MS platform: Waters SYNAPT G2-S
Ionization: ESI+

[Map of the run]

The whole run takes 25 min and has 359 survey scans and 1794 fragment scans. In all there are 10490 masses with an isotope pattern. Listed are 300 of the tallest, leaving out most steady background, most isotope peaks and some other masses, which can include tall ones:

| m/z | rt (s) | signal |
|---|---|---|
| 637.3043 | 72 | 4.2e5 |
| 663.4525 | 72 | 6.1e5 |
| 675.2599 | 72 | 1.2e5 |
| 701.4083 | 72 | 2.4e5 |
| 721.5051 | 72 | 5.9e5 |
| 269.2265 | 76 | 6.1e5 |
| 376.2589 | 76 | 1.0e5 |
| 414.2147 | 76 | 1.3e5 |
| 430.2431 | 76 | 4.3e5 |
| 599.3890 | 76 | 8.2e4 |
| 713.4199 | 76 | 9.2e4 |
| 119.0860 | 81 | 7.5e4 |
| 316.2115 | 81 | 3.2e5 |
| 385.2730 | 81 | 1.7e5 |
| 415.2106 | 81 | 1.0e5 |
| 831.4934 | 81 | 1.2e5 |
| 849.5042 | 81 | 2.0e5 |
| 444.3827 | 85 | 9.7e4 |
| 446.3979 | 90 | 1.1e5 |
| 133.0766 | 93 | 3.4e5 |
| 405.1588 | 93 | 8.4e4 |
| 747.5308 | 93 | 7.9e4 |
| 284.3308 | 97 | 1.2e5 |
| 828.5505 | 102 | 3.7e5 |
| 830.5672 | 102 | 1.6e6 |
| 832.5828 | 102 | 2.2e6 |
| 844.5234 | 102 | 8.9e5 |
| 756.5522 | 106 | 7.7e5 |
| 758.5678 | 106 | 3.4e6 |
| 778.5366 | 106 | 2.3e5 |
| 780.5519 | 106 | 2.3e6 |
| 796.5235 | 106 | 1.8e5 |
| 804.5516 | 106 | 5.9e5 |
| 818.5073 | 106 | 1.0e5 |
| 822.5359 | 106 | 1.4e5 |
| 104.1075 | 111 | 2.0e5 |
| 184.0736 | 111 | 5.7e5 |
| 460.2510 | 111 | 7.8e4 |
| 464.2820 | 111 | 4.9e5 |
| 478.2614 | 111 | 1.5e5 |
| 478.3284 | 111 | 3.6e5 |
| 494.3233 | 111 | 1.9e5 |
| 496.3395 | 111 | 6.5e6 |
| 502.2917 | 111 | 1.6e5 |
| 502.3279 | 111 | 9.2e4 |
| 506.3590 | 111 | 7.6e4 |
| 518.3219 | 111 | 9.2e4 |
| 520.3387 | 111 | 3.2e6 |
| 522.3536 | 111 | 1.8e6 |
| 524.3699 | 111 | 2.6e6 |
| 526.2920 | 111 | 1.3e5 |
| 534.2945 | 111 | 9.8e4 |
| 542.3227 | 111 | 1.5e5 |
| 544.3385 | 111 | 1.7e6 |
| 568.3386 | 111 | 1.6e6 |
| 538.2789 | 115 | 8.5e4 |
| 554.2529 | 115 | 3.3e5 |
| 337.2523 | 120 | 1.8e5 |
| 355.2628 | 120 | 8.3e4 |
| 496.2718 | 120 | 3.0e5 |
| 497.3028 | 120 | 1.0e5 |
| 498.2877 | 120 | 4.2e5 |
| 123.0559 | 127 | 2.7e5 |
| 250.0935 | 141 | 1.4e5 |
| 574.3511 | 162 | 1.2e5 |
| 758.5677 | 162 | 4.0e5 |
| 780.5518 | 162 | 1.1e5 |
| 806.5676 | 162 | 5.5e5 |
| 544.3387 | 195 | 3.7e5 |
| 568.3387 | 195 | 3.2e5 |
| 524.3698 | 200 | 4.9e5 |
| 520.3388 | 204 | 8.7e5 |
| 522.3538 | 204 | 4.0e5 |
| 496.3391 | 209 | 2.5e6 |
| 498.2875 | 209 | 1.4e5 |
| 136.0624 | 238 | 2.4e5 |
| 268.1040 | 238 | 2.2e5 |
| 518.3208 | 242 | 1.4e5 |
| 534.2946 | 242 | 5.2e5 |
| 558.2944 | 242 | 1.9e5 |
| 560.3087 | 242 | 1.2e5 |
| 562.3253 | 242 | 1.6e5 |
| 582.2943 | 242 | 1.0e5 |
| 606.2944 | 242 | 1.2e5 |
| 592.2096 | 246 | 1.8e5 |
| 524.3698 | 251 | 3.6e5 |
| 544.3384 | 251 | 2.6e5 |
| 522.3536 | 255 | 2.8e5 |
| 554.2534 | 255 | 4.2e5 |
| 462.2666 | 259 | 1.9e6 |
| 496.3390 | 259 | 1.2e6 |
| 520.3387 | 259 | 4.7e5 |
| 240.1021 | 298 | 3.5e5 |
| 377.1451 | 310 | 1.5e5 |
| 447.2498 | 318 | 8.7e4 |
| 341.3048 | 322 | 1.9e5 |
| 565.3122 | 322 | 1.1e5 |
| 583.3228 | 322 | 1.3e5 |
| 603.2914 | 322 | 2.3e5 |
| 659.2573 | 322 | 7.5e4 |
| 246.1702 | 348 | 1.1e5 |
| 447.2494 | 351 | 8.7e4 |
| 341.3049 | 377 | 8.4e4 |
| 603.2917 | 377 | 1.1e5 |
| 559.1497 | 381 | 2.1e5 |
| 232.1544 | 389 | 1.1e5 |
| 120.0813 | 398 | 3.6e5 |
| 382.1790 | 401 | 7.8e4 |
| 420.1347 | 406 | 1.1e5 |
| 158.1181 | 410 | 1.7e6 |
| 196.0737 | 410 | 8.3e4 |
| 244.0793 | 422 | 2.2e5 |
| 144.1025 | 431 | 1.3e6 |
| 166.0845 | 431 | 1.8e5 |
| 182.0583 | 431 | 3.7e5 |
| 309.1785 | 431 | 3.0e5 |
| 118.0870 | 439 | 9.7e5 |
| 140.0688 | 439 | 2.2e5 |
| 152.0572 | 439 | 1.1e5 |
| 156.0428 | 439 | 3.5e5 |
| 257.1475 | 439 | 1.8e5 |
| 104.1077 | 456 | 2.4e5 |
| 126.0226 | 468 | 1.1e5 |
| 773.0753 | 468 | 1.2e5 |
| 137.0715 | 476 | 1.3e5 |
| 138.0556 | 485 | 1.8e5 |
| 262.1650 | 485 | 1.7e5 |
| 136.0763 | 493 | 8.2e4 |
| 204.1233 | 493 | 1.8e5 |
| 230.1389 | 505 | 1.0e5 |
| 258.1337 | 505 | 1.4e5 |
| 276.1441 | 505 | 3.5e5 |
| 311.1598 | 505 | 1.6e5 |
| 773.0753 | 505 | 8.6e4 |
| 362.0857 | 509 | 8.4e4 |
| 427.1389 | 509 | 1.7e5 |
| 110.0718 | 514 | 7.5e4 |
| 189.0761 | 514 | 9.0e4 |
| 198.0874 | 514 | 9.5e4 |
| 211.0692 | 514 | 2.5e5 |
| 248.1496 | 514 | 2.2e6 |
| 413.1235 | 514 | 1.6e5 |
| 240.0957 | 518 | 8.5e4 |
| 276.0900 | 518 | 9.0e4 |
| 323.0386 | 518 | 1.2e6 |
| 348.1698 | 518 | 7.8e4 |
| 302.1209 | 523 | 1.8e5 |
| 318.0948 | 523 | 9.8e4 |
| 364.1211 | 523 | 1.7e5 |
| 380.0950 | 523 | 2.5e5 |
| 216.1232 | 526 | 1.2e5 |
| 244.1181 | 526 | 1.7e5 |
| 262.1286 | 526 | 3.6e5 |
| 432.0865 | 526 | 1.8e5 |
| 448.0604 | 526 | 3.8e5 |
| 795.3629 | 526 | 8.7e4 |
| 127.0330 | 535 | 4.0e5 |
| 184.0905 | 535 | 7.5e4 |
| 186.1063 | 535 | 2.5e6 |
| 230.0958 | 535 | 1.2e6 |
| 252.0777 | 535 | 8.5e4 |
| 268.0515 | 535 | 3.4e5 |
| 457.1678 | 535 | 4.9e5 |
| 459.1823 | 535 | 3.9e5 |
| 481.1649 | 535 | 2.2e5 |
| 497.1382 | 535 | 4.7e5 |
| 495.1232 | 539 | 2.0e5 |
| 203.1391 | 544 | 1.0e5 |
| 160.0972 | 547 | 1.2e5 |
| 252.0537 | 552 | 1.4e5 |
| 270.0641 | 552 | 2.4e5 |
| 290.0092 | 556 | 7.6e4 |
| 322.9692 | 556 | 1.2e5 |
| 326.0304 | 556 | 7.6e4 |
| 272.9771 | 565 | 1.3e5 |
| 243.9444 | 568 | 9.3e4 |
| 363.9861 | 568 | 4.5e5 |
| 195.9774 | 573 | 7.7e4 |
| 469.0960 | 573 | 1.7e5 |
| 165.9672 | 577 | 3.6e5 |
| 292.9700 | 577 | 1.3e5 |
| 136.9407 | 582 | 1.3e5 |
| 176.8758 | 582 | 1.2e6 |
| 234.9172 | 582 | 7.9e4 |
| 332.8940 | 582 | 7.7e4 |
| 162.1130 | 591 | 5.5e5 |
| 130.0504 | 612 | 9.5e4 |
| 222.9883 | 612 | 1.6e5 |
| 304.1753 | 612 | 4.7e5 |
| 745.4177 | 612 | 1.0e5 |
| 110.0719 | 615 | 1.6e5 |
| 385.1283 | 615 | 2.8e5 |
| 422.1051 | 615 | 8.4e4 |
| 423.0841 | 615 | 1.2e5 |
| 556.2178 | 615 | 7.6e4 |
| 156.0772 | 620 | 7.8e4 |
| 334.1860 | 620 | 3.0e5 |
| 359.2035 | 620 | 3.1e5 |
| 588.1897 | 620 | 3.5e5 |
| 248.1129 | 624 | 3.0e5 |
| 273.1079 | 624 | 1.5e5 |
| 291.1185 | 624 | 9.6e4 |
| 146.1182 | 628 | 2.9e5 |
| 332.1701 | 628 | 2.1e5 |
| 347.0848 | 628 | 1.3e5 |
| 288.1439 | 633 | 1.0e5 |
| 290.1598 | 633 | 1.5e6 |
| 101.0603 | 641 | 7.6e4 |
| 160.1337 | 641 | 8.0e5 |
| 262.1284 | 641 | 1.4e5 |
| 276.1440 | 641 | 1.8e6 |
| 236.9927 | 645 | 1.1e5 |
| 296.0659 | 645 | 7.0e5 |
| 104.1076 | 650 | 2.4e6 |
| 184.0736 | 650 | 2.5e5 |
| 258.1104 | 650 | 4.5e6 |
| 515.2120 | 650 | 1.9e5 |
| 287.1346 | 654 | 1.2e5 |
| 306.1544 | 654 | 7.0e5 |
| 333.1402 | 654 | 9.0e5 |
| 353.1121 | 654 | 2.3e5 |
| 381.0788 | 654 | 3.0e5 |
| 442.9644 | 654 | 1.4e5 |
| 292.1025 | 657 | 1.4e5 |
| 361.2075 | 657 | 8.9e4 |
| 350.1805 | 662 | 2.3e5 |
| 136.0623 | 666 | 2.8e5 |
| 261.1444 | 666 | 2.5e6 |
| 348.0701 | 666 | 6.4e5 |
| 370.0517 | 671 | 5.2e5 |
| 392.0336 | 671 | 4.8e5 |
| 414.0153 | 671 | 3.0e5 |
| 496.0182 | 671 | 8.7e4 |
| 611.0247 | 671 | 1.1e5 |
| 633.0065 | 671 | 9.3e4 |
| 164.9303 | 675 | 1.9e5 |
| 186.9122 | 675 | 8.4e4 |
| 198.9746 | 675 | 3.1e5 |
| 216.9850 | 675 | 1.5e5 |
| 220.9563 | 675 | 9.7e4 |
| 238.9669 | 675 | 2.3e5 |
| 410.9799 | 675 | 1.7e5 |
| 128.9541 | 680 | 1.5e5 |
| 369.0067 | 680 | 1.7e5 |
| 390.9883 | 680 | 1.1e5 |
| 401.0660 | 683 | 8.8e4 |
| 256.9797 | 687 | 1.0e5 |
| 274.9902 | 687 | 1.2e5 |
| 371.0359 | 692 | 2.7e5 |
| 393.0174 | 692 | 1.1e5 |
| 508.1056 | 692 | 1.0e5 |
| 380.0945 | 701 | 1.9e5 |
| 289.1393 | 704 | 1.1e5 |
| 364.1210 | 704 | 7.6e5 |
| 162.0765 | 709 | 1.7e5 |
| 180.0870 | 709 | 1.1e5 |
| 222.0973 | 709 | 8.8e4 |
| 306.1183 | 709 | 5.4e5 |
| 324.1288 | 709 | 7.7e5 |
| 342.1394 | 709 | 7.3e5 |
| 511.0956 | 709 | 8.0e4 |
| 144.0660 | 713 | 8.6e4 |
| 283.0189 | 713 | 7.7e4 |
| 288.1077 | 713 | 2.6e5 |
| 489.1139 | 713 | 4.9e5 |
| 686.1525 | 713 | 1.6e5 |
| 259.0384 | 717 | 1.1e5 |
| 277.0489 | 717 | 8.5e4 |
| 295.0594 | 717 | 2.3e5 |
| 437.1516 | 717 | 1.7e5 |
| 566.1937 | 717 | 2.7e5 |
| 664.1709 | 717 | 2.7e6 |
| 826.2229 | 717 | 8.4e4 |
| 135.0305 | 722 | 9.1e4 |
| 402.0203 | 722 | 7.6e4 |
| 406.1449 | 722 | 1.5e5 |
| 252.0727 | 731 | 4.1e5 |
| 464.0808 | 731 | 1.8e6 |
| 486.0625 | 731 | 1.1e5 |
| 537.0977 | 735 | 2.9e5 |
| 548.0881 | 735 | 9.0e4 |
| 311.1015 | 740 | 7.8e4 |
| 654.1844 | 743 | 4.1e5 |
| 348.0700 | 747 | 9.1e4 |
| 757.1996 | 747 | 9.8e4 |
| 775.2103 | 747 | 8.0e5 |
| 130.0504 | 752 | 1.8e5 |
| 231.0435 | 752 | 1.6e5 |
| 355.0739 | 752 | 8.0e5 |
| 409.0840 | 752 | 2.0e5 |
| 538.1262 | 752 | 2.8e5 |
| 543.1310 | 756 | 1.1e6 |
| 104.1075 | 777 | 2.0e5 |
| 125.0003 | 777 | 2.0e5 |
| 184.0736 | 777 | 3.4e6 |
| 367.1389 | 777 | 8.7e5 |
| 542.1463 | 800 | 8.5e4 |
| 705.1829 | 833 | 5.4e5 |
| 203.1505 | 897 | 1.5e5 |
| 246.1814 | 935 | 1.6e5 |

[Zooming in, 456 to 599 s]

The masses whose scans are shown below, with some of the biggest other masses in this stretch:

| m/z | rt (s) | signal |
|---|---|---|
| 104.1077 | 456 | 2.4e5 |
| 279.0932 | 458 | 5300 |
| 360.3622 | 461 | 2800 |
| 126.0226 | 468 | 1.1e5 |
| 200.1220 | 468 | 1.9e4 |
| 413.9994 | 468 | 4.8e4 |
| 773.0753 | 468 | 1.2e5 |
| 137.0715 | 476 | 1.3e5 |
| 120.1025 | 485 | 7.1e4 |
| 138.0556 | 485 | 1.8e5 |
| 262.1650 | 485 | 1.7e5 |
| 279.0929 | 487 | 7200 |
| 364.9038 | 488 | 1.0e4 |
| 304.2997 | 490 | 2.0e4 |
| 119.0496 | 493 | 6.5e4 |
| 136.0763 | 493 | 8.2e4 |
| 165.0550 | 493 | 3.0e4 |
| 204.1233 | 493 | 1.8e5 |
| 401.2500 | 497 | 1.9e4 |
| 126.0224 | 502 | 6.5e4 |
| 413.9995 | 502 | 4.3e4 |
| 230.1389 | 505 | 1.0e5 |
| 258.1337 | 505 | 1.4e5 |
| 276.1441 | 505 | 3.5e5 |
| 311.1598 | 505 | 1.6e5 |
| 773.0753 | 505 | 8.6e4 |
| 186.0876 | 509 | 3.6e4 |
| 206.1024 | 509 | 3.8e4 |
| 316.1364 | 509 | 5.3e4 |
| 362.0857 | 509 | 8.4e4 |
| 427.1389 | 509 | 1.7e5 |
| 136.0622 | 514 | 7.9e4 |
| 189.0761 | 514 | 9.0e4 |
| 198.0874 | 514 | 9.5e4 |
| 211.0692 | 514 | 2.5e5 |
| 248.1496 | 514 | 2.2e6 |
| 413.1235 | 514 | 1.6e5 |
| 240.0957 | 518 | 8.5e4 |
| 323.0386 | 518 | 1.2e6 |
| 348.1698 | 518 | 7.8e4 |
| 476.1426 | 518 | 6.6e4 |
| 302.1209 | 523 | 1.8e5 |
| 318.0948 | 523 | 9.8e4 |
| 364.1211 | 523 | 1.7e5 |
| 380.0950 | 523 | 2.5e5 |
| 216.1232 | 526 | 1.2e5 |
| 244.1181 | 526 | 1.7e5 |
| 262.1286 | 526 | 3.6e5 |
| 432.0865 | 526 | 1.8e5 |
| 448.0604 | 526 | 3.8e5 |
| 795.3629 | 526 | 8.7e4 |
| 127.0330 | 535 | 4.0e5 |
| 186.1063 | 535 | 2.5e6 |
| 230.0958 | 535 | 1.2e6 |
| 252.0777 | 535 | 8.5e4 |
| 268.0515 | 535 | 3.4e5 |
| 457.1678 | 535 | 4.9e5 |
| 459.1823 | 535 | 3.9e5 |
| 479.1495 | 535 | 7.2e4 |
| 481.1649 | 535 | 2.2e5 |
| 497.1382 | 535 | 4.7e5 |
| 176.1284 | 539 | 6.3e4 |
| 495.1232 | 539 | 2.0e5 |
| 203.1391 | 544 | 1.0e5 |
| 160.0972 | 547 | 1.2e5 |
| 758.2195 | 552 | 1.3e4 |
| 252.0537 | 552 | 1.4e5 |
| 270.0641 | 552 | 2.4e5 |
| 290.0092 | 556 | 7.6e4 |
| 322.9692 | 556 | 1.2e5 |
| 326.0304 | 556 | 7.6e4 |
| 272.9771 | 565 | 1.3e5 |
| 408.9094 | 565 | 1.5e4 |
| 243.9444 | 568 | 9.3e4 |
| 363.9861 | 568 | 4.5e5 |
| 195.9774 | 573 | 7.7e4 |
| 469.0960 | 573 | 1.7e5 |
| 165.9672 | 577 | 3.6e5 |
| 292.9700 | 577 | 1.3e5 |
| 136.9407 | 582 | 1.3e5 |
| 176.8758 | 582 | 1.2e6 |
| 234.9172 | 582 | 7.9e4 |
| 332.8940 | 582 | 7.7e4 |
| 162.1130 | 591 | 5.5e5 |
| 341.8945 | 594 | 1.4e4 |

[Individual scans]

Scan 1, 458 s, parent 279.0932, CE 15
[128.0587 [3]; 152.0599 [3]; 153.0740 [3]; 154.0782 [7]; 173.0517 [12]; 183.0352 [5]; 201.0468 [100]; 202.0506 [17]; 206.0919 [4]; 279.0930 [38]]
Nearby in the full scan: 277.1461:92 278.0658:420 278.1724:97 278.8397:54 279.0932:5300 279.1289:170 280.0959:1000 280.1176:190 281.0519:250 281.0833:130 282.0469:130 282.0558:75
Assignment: [M+H]+ of C18H15OP; best candidate, uncertain: Triphenylphosphine oxide, O=P(c1ccccc1)(c1ccccc1)c1ccccc1. Class: Benzene and substituted derivatives. A better scan would help confirm this.
Peaks:
  201.0468 = C12H10OP+ (C6H6 lost)
  279.0930 = precursor
Chance of each structure for C18H15OP [M+H]+:
  Triphenylphosphine oxide, O=P(c1ccccc1)(c1ccccc1)c1ccccc1 0.70
  something else 0.30

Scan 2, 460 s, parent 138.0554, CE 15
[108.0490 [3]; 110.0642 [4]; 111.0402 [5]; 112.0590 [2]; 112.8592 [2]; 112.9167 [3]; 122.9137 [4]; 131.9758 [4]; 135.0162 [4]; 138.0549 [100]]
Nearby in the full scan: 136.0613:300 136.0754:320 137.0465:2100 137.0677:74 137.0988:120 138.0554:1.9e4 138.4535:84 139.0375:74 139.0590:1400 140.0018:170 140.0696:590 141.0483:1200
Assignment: Tentative composition C7H8NO2+. A better scan would help confirm this.

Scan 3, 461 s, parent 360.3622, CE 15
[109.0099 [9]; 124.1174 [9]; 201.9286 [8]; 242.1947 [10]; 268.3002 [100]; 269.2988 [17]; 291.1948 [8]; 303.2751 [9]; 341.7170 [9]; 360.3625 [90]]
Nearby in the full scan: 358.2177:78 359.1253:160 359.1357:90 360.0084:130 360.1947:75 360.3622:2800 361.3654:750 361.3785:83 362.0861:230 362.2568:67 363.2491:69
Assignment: Tentatively Cetalkonium, CCCCCCCCCCCCCCCC[N+](C)(C)Cc1ccccc1 or a related isomer (C25H46N, [M]+). Class: Benzene and substituted derivatives.
Peaks:
  268.3002 = C18H38N+ (C7H8 lost)
  360.3625 = precursor

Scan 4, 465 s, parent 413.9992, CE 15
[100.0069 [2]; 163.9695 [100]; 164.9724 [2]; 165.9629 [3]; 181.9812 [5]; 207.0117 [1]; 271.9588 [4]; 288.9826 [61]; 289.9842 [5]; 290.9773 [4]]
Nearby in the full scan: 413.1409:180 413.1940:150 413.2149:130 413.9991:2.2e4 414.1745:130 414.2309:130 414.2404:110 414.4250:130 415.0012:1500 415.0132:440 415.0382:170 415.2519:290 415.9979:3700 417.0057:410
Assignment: Reads as inorganic or metal-containing ion.

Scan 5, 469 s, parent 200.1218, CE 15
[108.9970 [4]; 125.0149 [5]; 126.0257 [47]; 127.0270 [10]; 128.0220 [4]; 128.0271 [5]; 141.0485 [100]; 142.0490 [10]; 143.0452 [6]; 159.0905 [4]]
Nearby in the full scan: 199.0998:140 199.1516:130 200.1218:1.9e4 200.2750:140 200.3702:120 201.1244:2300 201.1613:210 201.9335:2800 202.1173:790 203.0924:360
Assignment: Tentative composition C9H18N3S+. A better scan would help confirm this.
Peaks:
  126.0257 = C5H6N2S+•
  141.0485 = C6H9N2S+ (C3H9N lost)

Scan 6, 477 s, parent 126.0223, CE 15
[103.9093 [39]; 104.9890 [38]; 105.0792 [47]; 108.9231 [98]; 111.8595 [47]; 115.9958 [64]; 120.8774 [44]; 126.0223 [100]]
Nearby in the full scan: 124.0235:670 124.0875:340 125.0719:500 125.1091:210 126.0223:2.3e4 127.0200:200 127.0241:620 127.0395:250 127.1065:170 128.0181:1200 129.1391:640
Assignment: Tentative composition C2H8NO3S+. A better scan would help confirm this. Much of the strong signal is not assigned to this ion.

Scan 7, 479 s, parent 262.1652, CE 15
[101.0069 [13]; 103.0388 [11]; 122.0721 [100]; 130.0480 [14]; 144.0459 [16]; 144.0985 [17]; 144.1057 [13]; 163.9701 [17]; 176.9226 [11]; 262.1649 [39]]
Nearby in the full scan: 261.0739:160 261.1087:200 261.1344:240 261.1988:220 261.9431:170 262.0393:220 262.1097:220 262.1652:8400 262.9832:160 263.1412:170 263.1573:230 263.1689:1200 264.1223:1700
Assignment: By mass alone: 103.0388 C4H7O3+.

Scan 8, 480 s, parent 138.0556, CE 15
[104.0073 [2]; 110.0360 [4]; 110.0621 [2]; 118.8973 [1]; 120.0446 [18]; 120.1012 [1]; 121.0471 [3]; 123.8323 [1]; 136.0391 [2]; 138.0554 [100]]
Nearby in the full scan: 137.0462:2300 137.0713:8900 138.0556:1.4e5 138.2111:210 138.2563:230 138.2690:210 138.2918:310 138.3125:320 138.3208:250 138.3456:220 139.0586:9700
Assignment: Losses from the precursor: H2O to 120.0446, CO to 110.0621.

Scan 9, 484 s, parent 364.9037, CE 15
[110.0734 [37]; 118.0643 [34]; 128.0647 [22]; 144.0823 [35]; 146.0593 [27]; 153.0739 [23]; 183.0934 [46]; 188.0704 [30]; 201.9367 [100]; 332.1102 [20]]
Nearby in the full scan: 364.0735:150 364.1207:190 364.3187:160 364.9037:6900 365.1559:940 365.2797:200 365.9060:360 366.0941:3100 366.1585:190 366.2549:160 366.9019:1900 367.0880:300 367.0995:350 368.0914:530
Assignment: No confident match or formula.

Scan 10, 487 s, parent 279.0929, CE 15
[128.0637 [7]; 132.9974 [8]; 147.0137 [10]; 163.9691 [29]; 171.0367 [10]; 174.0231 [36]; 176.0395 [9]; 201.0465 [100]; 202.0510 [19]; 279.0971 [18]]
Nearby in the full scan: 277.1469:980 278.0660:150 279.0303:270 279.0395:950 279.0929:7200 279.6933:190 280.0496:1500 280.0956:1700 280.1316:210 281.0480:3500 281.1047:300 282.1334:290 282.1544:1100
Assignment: [M+H]+ of C18H15OP; best candidate, uncertain: Triphenylphosphine oxide, O=P(c1ccccc1)(c1ccccc1)c1ccccc1. Class: Benzene and substituted derivatives.
Peaks:
  174.0231 = C10H7OP+•
  201.0465 = C12H10OP+ (C6H6 lost)
  279.0971 = precursor
Chance of each structure for C18H15OP [M+H]+:
  Triphenylphosphine oxide, O=P(c1ccccc1)(c1ccccc1)c1ccccc1 0.58
  something else 0.42

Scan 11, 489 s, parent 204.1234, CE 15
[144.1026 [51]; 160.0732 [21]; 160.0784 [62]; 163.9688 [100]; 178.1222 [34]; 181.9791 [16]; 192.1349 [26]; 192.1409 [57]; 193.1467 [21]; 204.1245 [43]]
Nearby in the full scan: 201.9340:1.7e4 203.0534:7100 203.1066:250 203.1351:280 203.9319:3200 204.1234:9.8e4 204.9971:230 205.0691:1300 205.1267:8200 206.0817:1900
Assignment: Tentative composition C9H18NO4+. A better scan would help confirm this. Much of the strong signal is not assigned to this ion.

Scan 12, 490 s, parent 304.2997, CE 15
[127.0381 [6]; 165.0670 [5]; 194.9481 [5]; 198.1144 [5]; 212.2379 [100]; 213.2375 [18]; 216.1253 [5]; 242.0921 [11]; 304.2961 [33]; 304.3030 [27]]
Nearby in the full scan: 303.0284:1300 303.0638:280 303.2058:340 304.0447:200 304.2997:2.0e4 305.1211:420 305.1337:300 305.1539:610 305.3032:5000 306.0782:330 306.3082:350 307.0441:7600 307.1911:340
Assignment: Tentatively Benzododecinium, CCCCCCCCCCCC[N+](C)(C)Cc1ccccc1 or a related isomer (C21H38N, [M]+). Class: Benzene and substituted derivatives.
Peaks:
  212.2379 = C14H30N+ (C7H8 lost)
  304.3030 = precursor

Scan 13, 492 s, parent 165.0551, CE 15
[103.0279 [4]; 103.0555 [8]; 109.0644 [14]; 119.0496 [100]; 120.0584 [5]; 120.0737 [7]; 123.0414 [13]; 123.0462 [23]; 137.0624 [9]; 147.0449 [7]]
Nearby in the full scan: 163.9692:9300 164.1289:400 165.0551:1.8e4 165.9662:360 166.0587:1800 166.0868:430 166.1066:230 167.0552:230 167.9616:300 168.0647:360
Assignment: Tentative composition C9H9O3+.
Peaks:
  103.0555 = C8H7+ (CH2O3 lost)
  109.0644 = C7H9O+ (C2O2 lost)
  119.0496 = C8H7O+ (CH2O2 lost)
  147.0449 = C9H7O2+ (H2O lost)

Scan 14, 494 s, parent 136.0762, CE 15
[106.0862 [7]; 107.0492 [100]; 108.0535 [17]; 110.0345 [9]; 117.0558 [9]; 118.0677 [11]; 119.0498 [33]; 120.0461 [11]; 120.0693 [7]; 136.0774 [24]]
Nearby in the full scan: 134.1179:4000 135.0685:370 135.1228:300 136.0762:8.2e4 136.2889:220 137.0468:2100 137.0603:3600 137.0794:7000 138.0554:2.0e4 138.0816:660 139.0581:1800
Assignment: Tentative composition C8H10NO+. A better scan would help confirm this.
Peaks:
  107.0492 = C7H7O+ (CH3N lost)
  119.0498 = C8H7O+ (NH3 lost)
  136.0774 = precursor

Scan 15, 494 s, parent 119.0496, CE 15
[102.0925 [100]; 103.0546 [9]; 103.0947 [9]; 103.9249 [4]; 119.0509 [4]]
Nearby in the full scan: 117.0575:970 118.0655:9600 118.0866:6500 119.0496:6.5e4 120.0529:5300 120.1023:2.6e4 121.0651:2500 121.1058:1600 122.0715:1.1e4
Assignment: Elutes with scan 14, which has this ion among its fragments, so it may be a piece broken off in the ion source. Going by this scan only: Tentative composition C8H7O+. May be an in-source fragment. Much of the strong signal is not assigned to this ion.

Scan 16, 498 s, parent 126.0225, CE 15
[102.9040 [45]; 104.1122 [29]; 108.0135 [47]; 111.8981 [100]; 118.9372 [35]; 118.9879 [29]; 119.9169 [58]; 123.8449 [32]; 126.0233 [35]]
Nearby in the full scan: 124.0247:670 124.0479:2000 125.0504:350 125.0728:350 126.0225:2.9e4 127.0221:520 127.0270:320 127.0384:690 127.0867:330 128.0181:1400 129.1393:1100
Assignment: Tentative composition C2H8NO3S+. A better scan would help confirm this. Much of the strong signal is not assigned to this ion.

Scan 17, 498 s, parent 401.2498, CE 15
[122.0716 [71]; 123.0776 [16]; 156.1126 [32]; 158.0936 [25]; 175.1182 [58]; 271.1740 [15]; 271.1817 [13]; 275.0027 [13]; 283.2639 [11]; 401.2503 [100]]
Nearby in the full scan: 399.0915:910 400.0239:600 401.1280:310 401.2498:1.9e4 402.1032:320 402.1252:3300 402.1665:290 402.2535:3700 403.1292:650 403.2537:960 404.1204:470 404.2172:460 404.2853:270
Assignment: By mass alone: 122.0716 C6H8N3+.

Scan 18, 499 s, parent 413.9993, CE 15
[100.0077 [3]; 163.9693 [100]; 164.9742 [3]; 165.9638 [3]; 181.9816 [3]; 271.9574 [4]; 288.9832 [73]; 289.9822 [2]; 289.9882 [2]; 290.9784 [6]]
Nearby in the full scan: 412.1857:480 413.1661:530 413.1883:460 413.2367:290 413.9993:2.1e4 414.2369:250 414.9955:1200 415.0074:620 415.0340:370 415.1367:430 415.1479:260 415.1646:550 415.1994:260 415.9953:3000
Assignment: Reads as inorganic or metal-containing ion.

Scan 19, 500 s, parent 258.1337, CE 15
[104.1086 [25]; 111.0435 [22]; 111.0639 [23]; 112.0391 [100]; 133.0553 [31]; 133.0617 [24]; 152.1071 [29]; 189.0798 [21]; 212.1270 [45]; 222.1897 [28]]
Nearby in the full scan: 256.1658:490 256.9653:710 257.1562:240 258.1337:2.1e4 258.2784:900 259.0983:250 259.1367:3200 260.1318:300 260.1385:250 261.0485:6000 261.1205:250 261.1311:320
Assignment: Tentative composition C12H20NO5+. Another ion of the same compound would help confirm this.

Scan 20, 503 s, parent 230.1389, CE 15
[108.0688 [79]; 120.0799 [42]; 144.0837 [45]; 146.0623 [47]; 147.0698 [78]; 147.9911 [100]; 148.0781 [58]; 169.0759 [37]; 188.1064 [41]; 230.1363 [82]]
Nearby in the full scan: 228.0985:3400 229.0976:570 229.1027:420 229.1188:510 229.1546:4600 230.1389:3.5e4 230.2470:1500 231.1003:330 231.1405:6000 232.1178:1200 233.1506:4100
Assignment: Not annotated.

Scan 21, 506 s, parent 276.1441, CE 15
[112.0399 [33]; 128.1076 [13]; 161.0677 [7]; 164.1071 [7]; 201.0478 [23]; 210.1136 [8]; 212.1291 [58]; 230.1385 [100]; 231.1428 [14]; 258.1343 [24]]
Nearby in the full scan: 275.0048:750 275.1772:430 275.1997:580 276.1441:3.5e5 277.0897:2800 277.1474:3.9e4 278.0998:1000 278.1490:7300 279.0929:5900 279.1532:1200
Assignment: Tentative composition C12H22NO6+. A better scan would help confirm this.
Peaks:
  112.0399 = C5H6NO2+
  128.1076 = C7H14NO+
  164.1071 = C10H14NO+
  210.1136 = C11H16NO3+
  212.1291 = C11H18NO3+ (CH2O2 + H2O lost)
  230.1385 = C11H20NO4+ (CH2O2 lost)
  258.1343 = C12H20NO5+ (H2O lost)

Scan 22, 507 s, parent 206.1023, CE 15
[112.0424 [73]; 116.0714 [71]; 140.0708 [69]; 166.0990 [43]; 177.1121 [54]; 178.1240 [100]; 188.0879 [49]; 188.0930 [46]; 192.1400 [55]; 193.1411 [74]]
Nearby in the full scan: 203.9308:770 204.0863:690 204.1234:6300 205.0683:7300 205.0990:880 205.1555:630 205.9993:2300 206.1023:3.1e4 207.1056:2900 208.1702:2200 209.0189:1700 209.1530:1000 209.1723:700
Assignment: Tentative composition C8H16NO5+. Much of the strong signal is not assigned to this ion.

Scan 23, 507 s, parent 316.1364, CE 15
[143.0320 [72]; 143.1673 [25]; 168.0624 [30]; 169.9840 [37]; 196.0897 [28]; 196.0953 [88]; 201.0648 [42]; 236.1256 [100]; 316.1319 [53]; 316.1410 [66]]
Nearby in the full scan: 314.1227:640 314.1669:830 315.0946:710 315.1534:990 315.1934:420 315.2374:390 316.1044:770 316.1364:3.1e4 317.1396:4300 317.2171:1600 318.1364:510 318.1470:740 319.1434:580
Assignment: Tentative composition C12H23NNaO7+. Another ion of the same compound would help confirm this.

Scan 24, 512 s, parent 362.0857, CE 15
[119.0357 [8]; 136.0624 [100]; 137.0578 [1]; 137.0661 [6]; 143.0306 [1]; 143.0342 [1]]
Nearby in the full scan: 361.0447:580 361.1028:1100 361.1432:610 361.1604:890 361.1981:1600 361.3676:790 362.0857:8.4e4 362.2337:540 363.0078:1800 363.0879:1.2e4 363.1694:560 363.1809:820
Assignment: Ion C11H17N5O7P+, likely [M+H]+ of C11H16N5O7P; structure open.
Peaks:
  119.0357 = C5H3N4+
  136.0624 = C5H6N5+
Chance of each structure for C11H16N5O7P [M+H]+:
  COP(=O)(O)OCC1OC(n2cnc3c(N)ncnc32)C(O)C1O 0.07
  2'-O-methyladenosine 5'-monophosphate, COC1C(O)C(COP(=O)(O)O)OC1n1cnc2c(N)ncnc21 0.06
  Nc1ncnc2c1ncn2C1OC(C(O)CP(=O)(O)O)C(O)C1O 0.03
  something else 0.84

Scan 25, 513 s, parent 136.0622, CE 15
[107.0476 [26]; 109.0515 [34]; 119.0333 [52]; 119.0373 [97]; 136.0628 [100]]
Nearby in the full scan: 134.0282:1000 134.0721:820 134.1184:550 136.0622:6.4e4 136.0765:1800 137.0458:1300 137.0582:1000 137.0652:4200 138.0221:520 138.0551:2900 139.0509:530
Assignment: Composition C5H6N5+; not identified further. A better scan would help confirm this.

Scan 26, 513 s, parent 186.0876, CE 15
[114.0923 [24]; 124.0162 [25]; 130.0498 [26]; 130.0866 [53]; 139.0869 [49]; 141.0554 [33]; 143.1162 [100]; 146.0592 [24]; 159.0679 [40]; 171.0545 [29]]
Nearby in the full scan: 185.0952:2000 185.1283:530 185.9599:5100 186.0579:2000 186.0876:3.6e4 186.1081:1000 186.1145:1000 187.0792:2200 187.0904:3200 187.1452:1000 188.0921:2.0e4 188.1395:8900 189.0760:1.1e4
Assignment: By mass alone: 141.0554 C7H9O3+, 139.0869 C7H11N2O+, 130.0866 C6H12NO2+, 130.0498 C5H8NO3+, 114.0923 C6H12NO+.

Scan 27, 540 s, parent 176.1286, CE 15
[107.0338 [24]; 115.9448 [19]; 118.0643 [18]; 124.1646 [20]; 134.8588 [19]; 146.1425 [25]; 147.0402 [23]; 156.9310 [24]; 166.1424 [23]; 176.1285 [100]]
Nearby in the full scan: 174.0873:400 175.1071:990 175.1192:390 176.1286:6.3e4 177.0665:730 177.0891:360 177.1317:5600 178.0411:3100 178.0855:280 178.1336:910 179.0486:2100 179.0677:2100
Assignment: Tentative composition C8H18NO3+. A better scan would help confirm this. Much of the strong signal is not assigned to this ion.

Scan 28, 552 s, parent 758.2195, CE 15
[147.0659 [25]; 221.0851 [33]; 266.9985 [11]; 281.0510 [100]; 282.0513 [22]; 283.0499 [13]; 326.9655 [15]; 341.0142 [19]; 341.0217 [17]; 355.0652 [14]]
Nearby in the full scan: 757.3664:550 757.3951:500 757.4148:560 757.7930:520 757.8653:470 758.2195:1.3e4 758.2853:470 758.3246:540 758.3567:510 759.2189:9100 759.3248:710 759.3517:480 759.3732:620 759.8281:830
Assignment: Reads as siloxane background ion.

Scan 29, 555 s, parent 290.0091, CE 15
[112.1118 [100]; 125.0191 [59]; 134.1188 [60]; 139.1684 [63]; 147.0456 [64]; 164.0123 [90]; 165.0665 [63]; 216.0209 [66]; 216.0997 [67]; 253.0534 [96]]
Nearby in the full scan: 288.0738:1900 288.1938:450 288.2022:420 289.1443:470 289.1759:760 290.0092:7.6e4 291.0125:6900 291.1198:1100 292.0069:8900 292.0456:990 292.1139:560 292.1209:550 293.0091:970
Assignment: Tentative composition C8H13KNO6S+. Another ion of the same compound would help confirm this. Much of the strong signal is not assigned to this ion.

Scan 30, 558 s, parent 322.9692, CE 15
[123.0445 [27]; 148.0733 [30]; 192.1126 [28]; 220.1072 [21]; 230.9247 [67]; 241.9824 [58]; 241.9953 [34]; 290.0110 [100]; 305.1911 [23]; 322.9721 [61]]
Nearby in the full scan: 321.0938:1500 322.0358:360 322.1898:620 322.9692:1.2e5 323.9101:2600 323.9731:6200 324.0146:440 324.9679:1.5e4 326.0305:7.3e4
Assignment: No annotation.

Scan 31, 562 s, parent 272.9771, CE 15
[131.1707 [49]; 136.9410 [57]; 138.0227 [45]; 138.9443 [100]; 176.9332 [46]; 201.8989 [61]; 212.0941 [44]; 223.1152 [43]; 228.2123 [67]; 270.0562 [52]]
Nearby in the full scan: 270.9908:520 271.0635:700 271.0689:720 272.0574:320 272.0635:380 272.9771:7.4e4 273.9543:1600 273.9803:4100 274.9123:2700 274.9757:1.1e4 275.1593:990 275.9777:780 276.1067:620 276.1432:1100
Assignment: No confident match or formula.

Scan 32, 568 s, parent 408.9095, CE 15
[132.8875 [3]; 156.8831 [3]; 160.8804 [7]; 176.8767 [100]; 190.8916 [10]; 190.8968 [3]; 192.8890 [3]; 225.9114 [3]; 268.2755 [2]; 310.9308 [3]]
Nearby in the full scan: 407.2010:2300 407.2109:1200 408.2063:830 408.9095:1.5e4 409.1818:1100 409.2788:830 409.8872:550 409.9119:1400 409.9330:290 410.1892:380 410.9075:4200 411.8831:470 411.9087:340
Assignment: Reads as inorganic or metal-containing ion.

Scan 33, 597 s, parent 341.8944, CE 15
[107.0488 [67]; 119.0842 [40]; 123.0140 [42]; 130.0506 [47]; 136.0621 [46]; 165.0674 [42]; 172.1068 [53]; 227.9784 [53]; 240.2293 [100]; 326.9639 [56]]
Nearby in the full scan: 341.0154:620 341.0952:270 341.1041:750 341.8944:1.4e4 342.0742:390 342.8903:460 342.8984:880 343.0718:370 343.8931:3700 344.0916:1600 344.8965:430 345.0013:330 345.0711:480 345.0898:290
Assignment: By mass alone: 136.0621 C5H6N5+, 130.0506 C5H8NO3+.

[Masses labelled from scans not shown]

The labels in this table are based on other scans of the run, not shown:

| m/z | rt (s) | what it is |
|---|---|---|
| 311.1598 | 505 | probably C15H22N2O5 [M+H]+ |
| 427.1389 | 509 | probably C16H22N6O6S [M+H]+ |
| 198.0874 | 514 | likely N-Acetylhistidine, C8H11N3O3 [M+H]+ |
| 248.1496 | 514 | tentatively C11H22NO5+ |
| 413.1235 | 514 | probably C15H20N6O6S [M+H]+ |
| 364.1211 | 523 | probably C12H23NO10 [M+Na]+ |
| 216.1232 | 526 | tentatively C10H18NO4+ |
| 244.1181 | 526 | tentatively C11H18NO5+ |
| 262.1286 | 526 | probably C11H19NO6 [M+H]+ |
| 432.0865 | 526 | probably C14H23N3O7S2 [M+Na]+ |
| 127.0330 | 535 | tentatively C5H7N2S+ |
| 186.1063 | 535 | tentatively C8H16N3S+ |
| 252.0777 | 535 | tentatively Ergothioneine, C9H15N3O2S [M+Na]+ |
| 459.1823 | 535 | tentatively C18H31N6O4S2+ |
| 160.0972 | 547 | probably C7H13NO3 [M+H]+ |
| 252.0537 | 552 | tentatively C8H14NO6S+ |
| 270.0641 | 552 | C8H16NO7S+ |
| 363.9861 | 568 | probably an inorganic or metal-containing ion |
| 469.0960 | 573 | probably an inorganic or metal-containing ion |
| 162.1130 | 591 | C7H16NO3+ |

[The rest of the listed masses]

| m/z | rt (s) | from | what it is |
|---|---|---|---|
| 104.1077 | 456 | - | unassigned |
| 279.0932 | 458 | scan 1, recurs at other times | tentatively Triphenylphosphine oxide, C18H15OP [M+H]+, usually a lab contaminant (perhaps background, or a peak's tail) |
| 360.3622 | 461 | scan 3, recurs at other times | tentatively Cetalkonium or an isomer, C25H46N [M]+, usually a lab contaminant (perhaps background, or a peak's tail) |
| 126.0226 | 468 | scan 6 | tentatively C2H8NO3S+ (the spectrum may be mixed) |
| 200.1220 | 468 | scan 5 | tentatively C9H18N3S+ |
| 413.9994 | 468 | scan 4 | probably an inorganic or metal-containing ion |
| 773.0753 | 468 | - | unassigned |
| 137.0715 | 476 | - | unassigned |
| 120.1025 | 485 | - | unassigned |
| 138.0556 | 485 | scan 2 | tentatively C7H8NO2+ |
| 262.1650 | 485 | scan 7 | unassigned |
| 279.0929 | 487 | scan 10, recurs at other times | tentatively Triphenylphosphine oxide, C18H15OP [M+H]+, usually a lab contaminant (perhaps background, or a peak's tail) |
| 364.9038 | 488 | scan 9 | unassigned |
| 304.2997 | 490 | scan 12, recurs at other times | tentatively Benzododecinium or an isomer, C21H38N [M]+, usually a lab contaminant (perhaps background, or a peak's tail) |
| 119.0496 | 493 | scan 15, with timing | C8H7O+, probably an in-source fragment of the molecule that gives 136.0763 (tentatively C8H10NO+) |
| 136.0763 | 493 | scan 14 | tentatively C8H10NO+ |
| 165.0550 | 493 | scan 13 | tentatively C9H9O3+ |
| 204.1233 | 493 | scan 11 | tentatively C9H18NO4+ (the spectrum may be mixed) |
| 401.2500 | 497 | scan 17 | unassigned |
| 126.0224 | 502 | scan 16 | tentatively C2H8NO3S+ (the spectrum may be mixed) |
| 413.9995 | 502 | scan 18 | probably an inorganic or metal-containing ion |
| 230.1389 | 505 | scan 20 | unassigned |
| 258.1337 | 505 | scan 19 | tentatively C12H20NO5+ |
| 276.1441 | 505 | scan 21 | tentatively C12H22NO6+ |
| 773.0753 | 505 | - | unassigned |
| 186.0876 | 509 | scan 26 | unassigned |
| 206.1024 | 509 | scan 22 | tentatively C8H16NO5+ (the spectrum may be mixed) |
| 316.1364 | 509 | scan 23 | tentatively C12H23NNaO7+ |
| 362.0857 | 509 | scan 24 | probably C11H16N5O7P [M+H]+ |
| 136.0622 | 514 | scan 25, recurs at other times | probably C5H6N5+ (perhaps background, or a peak's tail) |
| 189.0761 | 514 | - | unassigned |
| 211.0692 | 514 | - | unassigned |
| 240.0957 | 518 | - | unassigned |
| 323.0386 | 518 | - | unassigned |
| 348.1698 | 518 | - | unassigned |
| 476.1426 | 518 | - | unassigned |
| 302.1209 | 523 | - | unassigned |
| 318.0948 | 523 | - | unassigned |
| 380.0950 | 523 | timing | probably [M+K]+ of the molecule that gives 364.1211 (C12H23NO10) |
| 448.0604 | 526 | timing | probably [M+K]+ of the molecule that gives 432.0865 (C14H23N3O7S2) |
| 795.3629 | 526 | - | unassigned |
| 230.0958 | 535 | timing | probably [M+H]+ of the molecule that gives 252.0777 (tentatively Ergothioneine) |
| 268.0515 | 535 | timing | probably [M+K]+ of the molecule that gives 252.0777 (tentatively Ergothioneine) |
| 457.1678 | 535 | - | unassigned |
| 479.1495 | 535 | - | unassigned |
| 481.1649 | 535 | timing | probably [M+Na]+ of the molecule that gives 459.1823 (tentatively C18H30N6O4S2) |
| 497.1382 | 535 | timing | probably [M+K]+ of the molecule that gives 459.1823 (tentatively C18H30N6O4S2) |
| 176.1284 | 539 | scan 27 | tentatively C8H18NO3+ (the spectrum may be mixed) |
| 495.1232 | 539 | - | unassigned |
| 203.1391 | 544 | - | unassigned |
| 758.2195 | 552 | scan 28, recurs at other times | probably a siloxane background ion (perhaps background, or a peak's tail) |
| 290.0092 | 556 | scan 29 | tentatively C8H13KNO6S+ (the spectrum may be mixed) |
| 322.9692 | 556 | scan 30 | unassigned |
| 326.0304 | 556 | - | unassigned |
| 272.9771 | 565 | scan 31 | unassigned |
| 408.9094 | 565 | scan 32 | probably an inorganic or metal-containing ion |
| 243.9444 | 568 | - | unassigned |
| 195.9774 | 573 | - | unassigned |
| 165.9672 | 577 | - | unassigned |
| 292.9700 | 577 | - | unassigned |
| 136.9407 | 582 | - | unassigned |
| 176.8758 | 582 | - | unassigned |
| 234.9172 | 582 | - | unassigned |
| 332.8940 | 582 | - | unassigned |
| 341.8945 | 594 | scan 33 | unassigned |

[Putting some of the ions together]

- At 523 s, 2 masses probably come from one molecule, C12H23NO10: 364.1211 [M+Na]+ and 380.0950 [M+K]+.
- At 526 s, 2 masses probably come from one molecule, C14H23N3O7S2: 432.0865 [M+Na]+ and 448.0604 [M+K]+.
- At 535 s, 3 masses probably come from one molecule, tentatively Ergothioneine (C9H15N3O2S): 252.0777 [M+Na]+, 230.0958 [M+H]+ and 268.0515 [M+K]+.
- At 535 s, 3 masses probably come from one molecule, C18H30N6O4S2: 459.1823 [M+H]+, 481.1649 [M+Na]+ and 497.1382 [M+K]+.